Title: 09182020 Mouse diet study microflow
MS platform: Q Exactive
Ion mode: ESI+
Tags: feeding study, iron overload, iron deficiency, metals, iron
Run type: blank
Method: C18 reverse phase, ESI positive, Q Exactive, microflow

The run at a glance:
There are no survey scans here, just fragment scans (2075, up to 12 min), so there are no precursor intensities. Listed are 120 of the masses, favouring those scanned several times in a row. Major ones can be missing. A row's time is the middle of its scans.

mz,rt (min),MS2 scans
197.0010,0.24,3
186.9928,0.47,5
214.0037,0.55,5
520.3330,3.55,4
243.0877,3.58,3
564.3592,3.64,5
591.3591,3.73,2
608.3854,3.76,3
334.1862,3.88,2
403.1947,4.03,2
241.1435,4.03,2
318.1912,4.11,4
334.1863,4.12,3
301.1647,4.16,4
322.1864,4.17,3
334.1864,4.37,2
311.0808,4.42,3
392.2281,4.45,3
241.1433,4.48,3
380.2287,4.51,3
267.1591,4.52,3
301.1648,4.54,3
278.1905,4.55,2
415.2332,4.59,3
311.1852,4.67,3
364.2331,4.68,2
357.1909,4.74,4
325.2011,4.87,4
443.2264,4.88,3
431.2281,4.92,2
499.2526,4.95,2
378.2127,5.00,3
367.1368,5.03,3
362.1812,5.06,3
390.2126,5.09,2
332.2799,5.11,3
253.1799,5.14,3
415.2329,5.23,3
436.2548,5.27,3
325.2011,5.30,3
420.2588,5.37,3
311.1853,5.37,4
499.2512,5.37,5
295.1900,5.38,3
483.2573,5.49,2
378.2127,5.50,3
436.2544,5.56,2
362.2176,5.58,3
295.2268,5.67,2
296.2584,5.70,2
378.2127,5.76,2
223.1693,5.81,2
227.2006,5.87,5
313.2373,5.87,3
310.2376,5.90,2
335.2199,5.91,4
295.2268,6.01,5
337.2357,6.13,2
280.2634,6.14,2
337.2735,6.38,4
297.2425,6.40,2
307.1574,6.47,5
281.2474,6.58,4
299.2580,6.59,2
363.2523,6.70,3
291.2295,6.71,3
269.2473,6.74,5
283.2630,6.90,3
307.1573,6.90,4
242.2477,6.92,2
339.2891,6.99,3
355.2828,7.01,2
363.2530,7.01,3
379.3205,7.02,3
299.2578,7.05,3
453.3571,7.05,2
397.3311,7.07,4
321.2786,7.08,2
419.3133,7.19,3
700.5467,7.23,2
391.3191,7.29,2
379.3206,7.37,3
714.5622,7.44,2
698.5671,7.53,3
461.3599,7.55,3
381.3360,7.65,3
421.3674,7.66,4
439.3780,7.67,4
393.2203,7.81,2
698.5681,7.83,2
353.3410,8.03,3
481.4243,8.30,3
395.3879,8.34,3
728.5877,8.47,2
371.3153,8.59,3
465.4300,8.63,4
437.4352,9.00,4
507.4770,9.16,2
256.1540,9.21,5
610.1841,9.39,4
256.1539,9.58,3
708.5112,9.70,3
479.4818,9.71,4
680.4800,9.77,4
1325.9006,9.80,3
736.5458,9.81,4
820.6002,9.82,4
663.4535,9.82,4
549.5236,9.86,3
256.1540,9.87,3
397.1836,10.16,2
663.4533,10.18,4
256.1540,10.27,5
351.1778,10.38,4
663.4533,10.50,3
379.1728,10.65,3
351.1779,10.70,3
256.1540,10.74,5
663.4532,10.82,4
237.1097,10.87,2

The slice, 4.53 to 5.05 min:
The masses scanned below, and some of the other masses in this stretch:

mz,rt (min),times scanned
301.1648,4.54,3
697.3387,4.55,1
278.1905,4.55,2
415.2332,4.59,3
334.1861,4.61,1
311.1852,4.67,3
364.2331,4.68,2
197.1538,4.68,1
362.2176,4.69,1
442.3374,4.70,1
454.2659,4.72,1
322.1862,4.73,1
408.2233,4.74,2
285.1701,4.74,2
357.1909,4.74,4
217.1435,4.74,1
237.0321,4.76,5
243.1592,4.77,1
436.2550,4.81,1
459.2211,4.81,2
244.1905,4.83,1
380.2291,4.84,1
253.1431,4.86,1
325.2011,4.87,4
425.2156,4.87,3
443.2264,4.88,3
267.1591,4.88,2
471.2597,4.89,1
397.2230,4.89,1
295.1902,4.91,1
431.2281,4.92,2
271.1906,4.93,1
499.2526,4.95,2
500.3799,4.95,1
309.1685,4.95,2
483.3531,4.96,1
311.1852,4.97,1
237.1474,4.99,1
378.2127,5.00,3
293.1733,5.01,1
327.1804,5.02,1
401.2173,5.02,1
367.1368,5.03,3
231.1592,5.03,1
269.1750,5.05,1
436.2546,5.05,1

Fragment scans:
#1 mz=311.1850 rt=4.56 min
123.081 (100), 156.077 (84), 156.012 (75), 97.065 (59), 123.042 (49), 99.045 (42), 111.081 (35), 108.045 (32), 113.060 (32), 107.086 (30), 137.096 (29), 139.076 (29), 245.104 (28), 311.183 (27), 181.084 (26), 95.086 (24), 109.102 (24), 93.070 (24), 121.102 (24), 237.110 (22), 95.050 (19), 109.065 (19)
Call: Tentative composition C17H27O5+.
Possible structures for C17H26O5 [M+H]+ (probability):
  Botrydial, CC(=O)OC1CC(C)C(C=O)C2(O)C1C(C)(C)CC2(C)C=O (0.24)
  something else (0.76)
Annotated peaks:
  93.070 = C7H9+
  95.050 = C6H7O+
  95.086 = C7H11+
  97.065 = C6H9O+
  99.045 = C5H7O2+
  107.086 = C8H11+
  109.065 = C7H9O+
  109.102 = C8H13+
  111.081 = C7H11O+
  113.060 = C6H9O2+ (C11H18O3 lost)
  139.076 = C8H11O2+ (C9H16O3 lost)
  311.183 = C17H27O5+ (precursor)

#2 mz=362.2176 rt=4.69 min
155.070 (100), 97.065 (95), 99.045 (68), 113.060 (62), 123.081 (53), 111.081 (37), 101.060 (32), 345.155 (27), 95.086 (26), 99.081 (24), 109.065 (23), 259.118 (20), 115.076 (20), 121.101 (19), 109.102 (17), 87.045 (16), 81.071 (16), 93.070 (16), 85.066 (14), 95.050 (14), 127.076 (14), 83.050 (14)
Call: Likely formula C17H28O7 ([M+NH4]+, ion C17H32NO7+).
Annotated peaks:
  81.071 = C6H9+
  83.050 = C5H7O+
  85.066 = C5H9O+
  87.045 = C4H7O2+
  93.070 = C7H9+
  95.050 = C6H7O+
  95.086 = C7H11+
  97.065 = C6H9O+
  99.045 = C5H7O2+
  99.081 = C6H11O+
  101.060 = C5H9O2+
  109.065 = C7H9O+
  109.102 = C8H13+
  111.081 = C7H11O+
  113.060 = C6H9O2+
  115.076 = C6H11O2+
  127.076 = C7H11O2+
  155.070 = C8H11O3+
  259.118 = C12H19O6+ (C5H13NO lost)

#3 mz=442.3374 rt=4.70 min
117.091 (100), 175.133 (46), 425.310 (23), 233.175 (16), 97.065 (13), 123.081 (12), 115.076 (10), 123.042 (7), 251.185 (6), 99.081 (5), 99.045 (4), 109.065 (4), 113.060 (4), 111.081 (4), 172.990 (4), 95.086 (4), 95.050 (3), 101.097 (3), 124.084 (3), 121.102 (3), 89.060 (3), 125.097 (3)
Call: Likely PPG (7), CC(O)COC(C)COC(C)COC(C)COC(C)COC(C)COC(C)CO or a close isomer (C21H44O8, [M+NH4]+).
Possible structures for C21H44O8 [M+NH4]+ (probability):
  PPG (7), CC(O)COC(C)COC(C)COC(C)COC(C)COC(C)COC(C)CO (0.43)
  OCCCOCCCOCCCOCCCOCCCOCCCOCCCO (0.10)
  CC(O)COCC(C)OCC(C)OCC(C)OCC(C)OCC(C)OCC(C)O (0.07)
  something else (0.40)
Annotated peaks:
  97.065 = C6H9O+
  99.045 = C5H7O2+
  99.081 = C6H11O+
  109.065 = C7H9O+
  111.081 = C7H11O+
  113.060 = C6H9O2+
  115.076 = C6H11O2+
  117.091 = C6H13O2+
  175.133 = C9H19O3+
  233.175 = C12H25O4+

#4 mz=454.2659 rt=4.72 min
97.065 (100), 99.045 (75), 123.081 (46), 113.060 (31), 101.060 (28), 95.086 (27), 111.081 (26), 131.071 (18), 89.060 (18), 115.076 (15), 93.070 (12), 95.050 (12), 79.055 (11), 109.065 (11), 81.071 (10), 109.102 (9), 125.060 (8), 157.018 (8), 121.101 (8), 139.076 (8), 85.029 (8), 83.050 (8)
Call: Tentative composition C20H40NO10+.
Annotated peaks:
  79.055 = C6H7+
  81.071 = C6H9+
  83.050 = C5H7O+
  85.029 = C4H5O2+
  89.060 = C4H9O2+
  93.070 = C7H9+
  95.050 = C6H7O+
  95.086 = C7H11+
  97.065 = C6H9O+
  99.045 = C5H7O2+
  101.060 = C5H9O2+
  109.065 = C7H9O+
  109.102 = C8H13+
  111.081 = C7H11O+
  113.060 = C6H9O2+
  115.076 = C6H11O2+
  125.060 = C7H9O2+
  131.071 = C6H11O3+
  139.076 = C8H11O2+

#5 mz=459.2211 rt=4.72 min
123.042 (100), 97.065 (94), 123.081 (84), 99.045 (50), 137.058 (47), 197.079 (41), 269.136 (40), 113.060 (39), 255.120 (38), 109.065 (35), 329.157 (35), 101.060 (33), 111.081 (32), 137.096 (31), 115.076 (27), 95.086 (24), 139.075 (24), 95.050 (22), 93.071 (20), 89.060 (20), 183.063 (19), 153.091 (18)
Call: Fragments with one fitting formula: 115.076 C6H11O2+, 113.060 C6H9O2+, 111.081 C7H11O+, 109.065 C7H9O+, 101.060 C5H9O2+, 99.045 C5H7O2+, 97.065 C6H9O+, 95.086 C7H11+, 95.050 C6H7O+, 93.071 C7H9+, 89.060 C4H9O2+. Ranked ion formulas (unconfirmed): C20H36NaO10+, score 0.09. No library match.

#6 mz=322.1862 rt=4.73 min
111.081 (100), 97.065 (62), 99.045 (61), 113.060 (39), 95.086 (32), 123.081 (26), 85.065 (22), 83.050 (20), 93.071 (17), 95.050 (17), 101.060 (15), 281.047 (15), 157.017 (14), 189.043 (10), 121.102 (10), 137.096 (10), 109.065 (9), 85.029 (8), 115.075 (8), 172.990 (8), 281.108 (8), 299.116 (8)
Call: Likely formula C14H24O7 ([M+NH4]+, ion C14H28NO7+).
Annotated peaks:
  83.050 = C5H7O+
  85.029 = C4H5O2+
  85.065 = C5H9O+
  93.071 = C7H9+
  95.050 = C6H7O+
  95.086 = C7H11+
  97.065 = C6H9O+
  99.045 = C5H7O2+
  101.060 = C5H9O2+
  109.065 = C7H9O+
  111.081 = C7H11O+
  113.060 = C6H9O2+
  115.075 = C6H11O2+

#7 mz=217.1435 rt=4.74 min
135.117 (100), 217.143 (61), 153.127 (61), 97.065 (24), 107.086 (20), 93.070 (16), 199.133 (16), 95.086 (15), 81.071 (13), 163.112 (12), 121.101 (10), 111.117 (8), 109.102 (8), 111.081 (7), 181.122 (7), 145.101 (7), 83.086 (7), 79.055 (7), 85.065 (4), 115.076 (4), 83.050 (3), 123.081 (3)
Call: [M+H]+ of C11H20O4, probably Undecanedioic acid, O=C(O)CCCCCCCCCC(=O)O.
Possible structures for C11H20O4 [M+H]+ (probability):
  Undecanedioic acid, O=C(O)CCCCCCCCCC(=O)O (0.75)
  something else (0.25)
Annotated peaks:
  79.055 = C6H7+
  81.071 = C6H9+ (C5H12O4 lost)
  83.086 = C6H11+ (C5H10O4 lost)
  93.070 = C7H9+
  95.086 = C7H11+ (C4H10O4 lost)
  97.065 = C6H9O+ (C5H12O3 lost)
  107.086 = C8H11+
  109.102 = C8H13+ (C3H8O4 lost)
  111.081 = C7H11O+ (C4H10O3 lost)
  111.117 = C8H15+ (C3H6O4 lost)
  145.101 = C11H13+
  153.127 = C10H17O+ (CH2O2 + H2O lost)
  163.112 = C11H15O+ (3 H2O lost)
  181.122 = C11H17O2+ (2 H2O lost)
  199.133 = C11H19O3+ (H2O lost)
  217.143 = C11H21O4+ (precursor)

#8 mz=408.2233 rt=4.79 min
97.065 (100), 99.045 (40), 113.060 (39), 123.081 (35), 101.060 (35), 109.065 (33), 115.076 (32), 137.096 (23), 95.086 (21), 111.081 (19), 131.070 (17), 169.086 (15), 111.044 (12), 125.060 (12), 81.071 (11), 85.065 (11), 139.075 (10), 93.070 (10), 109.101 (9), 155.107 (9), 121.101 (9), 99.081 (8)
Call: Tentative composition C18H34NO9+.
Annotated peaks:
  81.071 = C6H9+
  85.065 = C5H9O+
  93.070 = C7H9+
  95.086 = C7H11+
  97.065 = C6H9O+
  99.045 = C5H7O2+
  99.081 = C6H11O+
  101.060 = C5H9O2+
  109.065 = C7H9O+
  109.101 = C8H13+
  111.044 = C6H7O2+
  111.081 = C7H11O+
  113.060 = C6H9O2+
  115.076 = C6H11O2+
  125.060 = C7H9O2+
  131.070 = C6H11O3+
  139.075 = C8H11O2+
  155.107 = C9H15O2+
  169.086 = C9H13O3+

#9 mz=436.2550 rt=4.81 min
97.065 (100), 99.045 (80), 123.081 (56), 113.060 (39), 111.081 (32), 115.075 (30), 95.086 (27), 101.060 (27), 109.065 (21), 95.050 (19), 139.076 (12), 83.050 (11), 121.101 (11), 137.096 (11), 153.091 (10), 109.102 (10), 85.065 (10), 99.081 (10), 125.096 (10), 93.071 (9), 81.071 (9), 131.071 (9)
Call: Likely formula C20H34O9 ([M+NH4]+, ion C20H38NO9+).
Annotated peaks:
  81.071 = C6H9+
  83.050 = C5H7O+
  85.065 = C5H9O+
  93.071 = C7H9+
  95.050 = C6H7O+
  95.086 = C7H11+
  97.065 = C6H9O+
  99.045 = C5H7O2+
  99.081 = C6H11O+
  101.060 = C5H9O2+
  109.065 = C7H9O+
  109.102 = C8H13+
  111.081 = C7H11O+
  113.060 = C6H9O2+
  115.075 = C6H11O2+
  131.071 = C6H11O3+
  139.076 = C8H11O2+
  153.091 = C9H13O2+

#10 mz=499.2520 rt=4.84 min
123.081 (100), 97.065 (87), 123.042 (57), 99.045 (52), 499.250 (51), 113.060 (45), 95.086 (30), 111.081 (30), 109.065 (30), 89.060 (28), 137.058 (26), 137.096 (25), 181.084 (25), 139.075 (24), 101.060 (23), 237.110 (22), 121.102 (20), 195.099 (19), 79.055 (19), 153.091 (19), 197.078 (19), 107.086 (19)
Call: Fragments with one fitting formula: 113.060 C6H9O2+, 111.081 C7H11O+, 109.065 C7H9O+, 107.086 C8H11+, 101.060 C5H9O2+, 99.045 C5H7O2+, 97.065 C6H9O+, 95.086 C7H11+, 89.060 C4H9O2+, 79.055 C6H7+. Ranked ion formulas (unconfirmed): C23H40NaO10+, score 0.28. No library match.

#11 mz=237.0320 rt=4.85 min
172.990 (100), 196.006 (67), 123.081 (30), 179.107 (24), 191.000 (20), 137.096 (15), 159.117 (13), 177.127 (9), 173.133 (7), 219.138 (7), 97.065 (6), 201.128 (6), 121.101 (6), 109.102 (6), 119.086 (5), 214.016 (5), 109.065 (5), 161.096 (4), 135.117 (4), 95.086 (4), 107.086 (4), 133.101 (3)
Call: Probably not a sample metabolite as such: iron adduct ion, FeC9H13N2O2+.

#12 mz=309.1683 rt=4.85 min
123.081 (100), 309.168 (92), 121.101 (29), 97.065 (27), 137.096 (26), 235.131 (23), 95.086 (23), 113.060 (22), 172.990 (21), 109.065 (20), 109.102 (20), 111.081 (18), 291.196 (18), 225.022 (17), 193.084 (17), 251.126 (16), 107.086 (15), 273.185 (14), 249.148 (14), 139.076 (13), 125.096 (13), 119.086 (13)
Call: Mass differences fit C2H4O2 to 249.148. Fragments with one fitting formula: 119.086 C9H11+, 113.060 C6H9O2+, 111.081 C7H11O+, 109.102 C8H13+, 109.065 C7H9O+, 107.086 C8H11+, 97.065 C6H9O+, 95.086 C7H11+. Ranked ion formulas (unconfirmed): C17H25O5+, score 0.32. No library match.

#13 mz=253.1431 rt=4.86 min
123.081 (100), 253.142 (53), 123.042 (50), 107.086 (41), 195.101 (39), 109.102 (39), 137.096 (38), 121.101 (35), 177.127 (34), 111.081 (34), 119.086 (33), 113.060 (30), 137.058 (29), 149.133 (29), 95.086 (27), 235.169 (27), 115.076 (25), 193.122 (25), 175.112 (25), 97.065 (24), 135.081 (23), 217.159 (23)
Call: Mass differences fit C2H4O2 to 193.122, C6H10O4 to 107.086. Fragments with one fitting formula: 149.133 C11H17+, 135.081 C9H11O+, 119.086 C9H11+, 115.076 C6H11O2+, 113.060 C6H9O2+, 111.081 C7H11O+, 109.102 C8H13+, 107.086 C8H11+, 97.065 C6H9O+, 95.086 C7H11+. Formula: undetermined. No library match.

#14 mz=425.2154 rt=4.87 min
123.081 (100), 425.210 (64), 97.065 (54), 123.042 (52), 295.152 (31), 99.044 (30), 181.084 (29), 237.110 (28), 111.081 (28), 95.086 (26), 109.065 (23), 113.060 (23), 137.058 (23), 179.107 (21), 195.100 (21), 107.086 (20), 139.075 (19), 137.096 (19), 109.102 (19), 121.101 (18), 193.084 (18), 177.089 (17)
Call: Fragments with one fitting formula: 113.060 C6H9O2+, 111.081 C7H11O+, 109.102 C8H13+, 109.065 C7H9O+, 107.086 C8H11+, 99.044 C5H7O2+, 97.065 C6H9O+, 95.086 C7H11+. Ranked ion formulas (unconfirmed): C20H34NaO8+, score 0.11. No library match.

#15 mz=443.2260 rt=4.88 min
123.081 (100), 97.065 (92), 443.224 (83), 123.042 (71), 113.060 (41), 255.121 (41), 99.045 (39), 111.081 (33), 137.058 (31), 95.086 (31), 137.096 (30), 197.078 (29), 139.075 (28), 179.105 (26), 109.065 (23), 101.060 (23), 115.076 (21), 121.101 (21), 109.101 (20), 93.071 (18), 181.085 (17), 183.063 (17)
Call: Fragments with one fitting formula: 115.076 C6H11O2+, 113.060 C6H9O2+, 111.081 C7H11O+, 109.101 C8H13+, 109.065 C7H9O+, 101.060 C5H9O2+, 99.045 C5H7O2+, 97.065 C6H9O+, 95.086 C7H11+, 93.071 C7H9+. Formula: undetermined. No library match.

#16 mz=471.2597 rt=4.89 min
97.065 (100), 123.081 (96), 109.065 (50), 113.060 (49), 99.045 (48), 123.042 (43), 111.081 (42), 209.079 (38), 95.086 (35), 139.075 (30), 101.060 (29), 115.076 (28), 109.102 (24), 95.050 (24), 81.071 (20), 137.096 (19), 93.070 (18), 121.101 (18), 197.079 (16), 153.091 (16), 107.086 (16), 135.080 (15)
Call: Fragments with one fitting formula: 115.076 C6H11O2+, 113.060 C6H9O2+, 111.081 C7H11O+, 109.102 C8H13+, 109.065 C7H9O+, 107.086 C8H11+, 101.060 C5H9O2+, 99.045 C5H7O2+, 97.065 C6H9O+, 95.086 C7H11+, 95.050 C6H7O+, 93.070 C7H9+, 81.071 C6H9+. Formula: undetermined. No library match.

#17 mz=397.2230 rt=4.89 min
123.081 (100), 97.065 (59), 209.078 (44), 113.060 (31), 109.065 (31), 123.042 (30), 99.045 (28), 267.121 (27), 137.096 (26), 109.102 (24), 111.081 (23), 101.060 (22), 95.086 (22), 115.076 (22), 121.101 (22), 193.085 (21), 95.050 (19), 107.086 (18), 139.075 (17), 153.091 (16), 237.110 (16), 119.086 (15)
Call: Fragments with one fitting formula: 119.086 C9H11+, 115.076 C6H11O2+, 113.060 C6H9O2+, 111.081 C7H11O+, 109.102 C8H13+, 109.065 C7H9O+, 107.086 C8H11+, 101.060 C5H9O2+, 99.045 C5H7O2+, 97.065 C6H9O+, 95.086 C7H11+, 95.050 C6H7O+. Formula: undetermined. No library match.

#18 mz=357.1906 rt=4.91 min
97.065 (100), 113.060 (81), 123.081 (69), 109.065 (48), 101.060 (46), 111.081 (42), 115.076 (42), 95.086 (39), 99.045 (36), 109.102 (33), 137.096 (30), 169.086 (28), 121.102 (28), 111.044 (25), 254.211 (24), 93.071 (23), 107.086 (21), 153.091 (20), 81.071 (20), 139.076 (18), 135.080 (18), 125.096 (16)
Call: Ranked ion formulas (unconfirmed): C18H29O7+, score 0.88. The first would be C18H28O7 as [M+H]+. Under C18H29O7+: assigned ions: 169.086 C9H13O3+, 153.091 C9H13O2+, 139.076 C8H11O2+, 135.080 C9H11O+, 115.076 C6H11O2+, 113.060 C6H9O2+, 111.081 C7H11O+, 111.044 C6H7O2+, 109.102 C8H13+, 109.065 C7H9O+, 107.086 C8H11+, 101.060 C5H9O2+, 99.045 C5H7O2+, 97.065 C6H9O+, 95.086 C7H11+, 93.071 C7H9+, 81.071 C6H9+. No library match.

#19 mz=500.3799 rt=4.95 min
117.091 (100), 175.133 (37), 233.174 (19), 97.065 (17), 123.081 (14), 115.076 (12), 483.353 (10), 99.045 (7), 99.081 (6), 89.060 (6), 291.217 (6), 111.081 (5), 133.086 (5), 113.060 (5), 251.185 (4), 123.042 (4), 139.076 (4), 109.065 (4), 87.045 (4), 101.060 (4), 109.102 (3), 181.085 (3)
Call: [M+NH4]+ of C24H50O9, probably PPG (8), CC(O)COC(C)COC(C)COC(C)COC(C)COC(C)COC(C)COC(C)CO.
Possible structures for C24H50O9 [M+NH4]+ (probability):
  PPG (8), CC(O)COC(C)COC(C)COC(C)COC(C)COC(C)COC(C)COC(C)CO (0.73)
  OCCCOCCCOCCCOCCCOCCCOCCCOCCCOCCCO (0.05)
  CC(O)COC(C)COC(C)COC(C)COCC(C)OCC(C)OCC(C)OCC(C)O (0.04)
  something else (0.18)
Annotated peaks:
  89.060 = C4H9O2+ (*COC(C)CO)
  97.065 = C6H9O+
  99.045 = C5H7O2+
  99.081 = C6H11O+
  111.081 = C7H11O+
  113.060 = C6H9O2+
  115.076 = C6H11O2+
  117.091 = C6H13O2+
  133.086 = C6H13O3+
  175.133 = C9H19O3+
  483.353 = C24H51O9+ (NH3 lost)

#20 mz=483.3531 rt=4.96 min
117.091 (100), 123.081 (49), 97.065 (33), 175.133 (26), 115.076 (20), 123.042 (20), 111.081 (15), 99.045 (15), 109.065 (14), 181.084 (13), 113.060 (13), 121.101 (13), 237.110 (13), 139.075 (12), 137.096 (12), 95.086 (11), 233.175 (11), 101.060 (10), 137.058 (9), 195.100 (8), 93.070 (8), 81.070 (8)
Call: Appears at about the same time as scan 19, and together they fit one molecule, C24H50O9, as [M+NH4]+ there and [M+H]+ here. [M+H]+ of C24H50O9, probably PPG (8), CC(O)COC(C)COC(C)COC(C)COC(C)COC(C)COC(C)COC(C)CO. Class: Organooxygen compounds.
Possible structures for C24H50O9 [M+H]+ (probability):
  PPG (8), CC(O)COC(C)COC(C)COC(C)COC(C)COC(C)COC(C)COC(C)CO (0.79)
  something else (0.21)
Annotated peaks:
  81.070 = C6H9+
  93.070 = C7H9+
  95.086 = C7H11+
  97.065 = C6H9O+
  99.045 = C5H7O2+
  101.060 = C5H9O2+
  109.065 = C7H9O+
  111.081 = C7H11O+
  113.060 = C6H9O2+
  115.076 = C6H11O2+
  117.091 = C6H13O2+
  139.075 = C8H11O2+
  175.133 = C9H19O3+
  233.175 = C12H25O4+

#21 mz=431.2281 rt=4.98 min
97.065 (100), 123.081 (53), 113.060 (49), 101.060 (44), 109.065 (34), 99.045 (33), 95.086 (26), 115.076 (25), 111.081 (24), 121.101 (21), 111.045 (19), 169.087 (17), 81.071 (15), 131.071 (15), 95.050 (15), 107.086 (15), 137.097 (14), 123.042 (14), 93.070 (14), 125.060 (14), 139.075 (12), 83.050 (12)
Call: Ranked ion formulas (unconfirmed): C21H35O9+, score 0.87. Under C21H35O9+: assigned ions: 169.087 C9H13O3+, 139.075 C8H11O2+, 131.071 C6H11O3+, 125.060 C7H9O2+, 115.076 C6H11O2+, 113.060 C6H9O2+, 111.081 C7H11O+, 111.045 C6H7O2+, 109.065 C7H9O+, 107.086 C8H11+, 101.060 C5H9O2+, 99.045 C5H7O2+, 97.065 C6H9O+, 95.086 C7H11+, 95.050 C6H7O+, 93.070 C7H9+, 83.050 C5H7O+, 81.071 C6H9+. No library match. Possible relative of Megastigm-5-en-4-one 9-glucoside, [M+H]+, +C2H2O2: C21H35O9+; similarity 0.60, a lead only.

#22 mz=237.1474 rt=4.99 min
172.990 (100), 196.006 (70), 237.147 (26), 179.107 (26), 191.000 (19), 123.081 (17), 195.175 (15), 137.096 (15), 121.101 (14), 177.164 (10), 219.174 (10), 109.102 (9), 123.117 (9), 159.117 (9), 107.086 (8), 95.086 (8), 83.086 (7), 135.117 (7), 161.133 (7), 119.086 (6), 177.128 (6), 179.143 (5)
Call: Likely formula C14H20O3 ([M+H]+, ion C14H21O3+). Some main peaks are unassigned, so the spectrum may be mixed.

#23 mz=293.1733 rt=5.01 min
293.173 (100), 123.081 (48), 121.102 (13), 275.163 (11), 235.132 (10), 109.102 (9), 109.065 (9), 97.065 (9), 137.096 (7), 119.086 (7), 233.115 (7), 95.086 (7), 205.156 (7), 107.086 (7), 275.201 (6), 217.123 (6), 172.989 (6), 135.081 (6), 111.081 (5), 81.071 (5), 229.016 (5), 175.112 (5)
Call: Mass differences fit H2O to 275.163. Fragments with one fitting formula: 135.081 C9H11O+, 119.086 C9H11+, 111.081 C7H11O+, 109.102 C8H13+, 109.065 C7H9O+, 107.086 C8H11+, 97.065 C6H9O+, 95.086 C7H11+, 81.071 C6H9+. Formula: undetermined. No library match. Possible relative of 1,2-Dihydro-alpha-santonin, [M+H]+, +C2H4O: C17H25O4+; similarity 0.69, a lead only.

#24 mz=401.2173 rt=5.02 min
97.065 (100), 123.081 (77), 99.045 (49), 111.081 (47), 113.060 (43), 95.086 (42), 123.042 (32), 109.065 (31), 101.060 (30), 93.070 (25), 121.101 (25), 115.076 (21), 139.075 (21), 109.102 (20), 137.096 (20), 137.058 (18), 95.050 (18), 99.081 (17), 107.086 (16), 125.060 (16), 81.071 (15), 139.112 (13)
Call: Tentative composition C20H33O8+.
Annotated peaks:
  81.071 = C6H9+
  93.070 = C7H9+
  95.050 = C6H7O+
  95.086 = C7H11+
  97.065 = C6H9O+
  99.045 = C5H7O2+
  99.081 = C6H11O+
  101.060 = C5H9O2+
  107.086 = C8H11+
  109.065 = C7H9O+
  109.102 = C8H13+
  111.081 = C7H11O+
  113.060 = C6H9O2+
  115.076 = C6H11O2+
  125.060 = C7H9O2+
  139.075 = C8H11O2+
  139.112 = C9H15O+

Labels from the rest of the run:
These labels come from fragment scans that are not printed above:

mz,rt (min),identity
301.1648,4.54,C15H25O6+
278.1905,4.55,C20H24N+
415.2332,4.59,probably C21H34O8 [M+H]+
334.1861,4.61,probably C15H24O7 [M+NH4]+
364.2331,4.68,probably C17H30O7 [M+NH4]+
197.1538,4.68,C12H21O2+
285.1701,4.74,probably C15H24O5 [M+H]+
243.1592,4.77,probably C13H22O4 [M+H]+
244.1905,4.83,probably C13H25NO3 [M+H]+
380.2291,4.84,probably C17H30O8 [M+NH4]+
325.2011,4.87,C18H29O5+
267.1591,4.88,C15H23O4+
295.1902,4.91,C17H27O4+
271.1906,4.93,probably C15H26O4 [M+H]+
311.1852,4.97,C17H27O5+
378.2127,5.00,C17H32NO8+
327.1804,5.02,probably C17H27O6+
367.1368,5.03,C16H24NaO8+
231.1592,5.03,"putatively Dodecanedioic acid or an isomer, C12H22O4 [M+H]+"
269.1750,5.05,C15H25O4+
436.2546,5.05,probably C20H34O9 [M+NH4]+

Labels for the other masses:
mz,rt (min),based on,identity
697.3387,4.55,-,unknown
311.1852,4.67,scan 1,tentatively C17H27O5+
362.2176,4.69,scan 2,probably C17H28O7 [M+NH4]+
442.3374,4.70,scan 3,"likely PPG (7) or an isomer, C21H44O8 [M+NH4]+, usually a lab contaminant"
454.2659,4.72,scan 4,tentatively C20H40NO10+
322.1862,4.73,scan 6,probably C14H24O7 [M+NH4]+
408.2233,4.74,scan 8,tentatively C18H34NO9+
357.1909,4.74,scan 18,unknown
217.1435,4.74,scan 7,"likely Undecanedioic acid, C11H20O4 [M+H]+"
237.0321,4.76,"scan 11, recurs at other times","probably an iron adduct ion (perhaps background, or a peak's tail)"
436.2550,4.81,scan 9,probably C20H34O9 [M+NH4]+
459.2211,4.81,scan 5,unknown
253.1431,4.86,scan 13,unknown
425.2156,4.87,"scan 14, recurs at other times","unknown (perhaps background, or a peak's tail)"
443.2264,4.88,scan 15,unknown
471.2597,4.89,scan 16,unknown
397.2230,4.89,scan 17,unknown
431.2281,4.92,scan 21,unknown
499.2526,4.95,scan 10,unknown
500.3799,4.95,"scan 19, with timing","probably [M+NH4]+ of the molecule that gives 483.3531 (likely PPG (8)), usually a lab contaminant"
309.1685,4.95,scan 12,unknown
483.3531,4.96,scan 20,"likely PPG (8), C24H50O9 [M+H]+, usually a lab contaminant"
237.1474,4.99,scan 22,probably C14H20O3 [M+H]+ (the spectrum may be mixed)
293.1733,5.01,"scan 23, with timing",probably [M+Na]+ of the molecule that gives 271.1906 (C15H26O4)
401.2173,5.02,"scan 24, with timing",probably [M+H-H2O]+ of the molecule that gives 436.2546 (C20H34O9)

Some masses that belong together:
- At 4.93 min, 2 masses probably come from one molecule, C15H26O4: 271.1906 [M+H]+ and 293.1733 [M+Na]+.
- At 4.96 min, 2 masses probably come from one molecule, likely PPG (8) (C24H50O9), usually a lab contaminant: 483.3531 [M+H]+ and 500.3799 [M+NH4]+.
- At 5.05 min, 2 masses probably come from one molecule, C20H34O9: 436.2546 [M+NH4]+ and 401.2173 [M+H-H2O]+.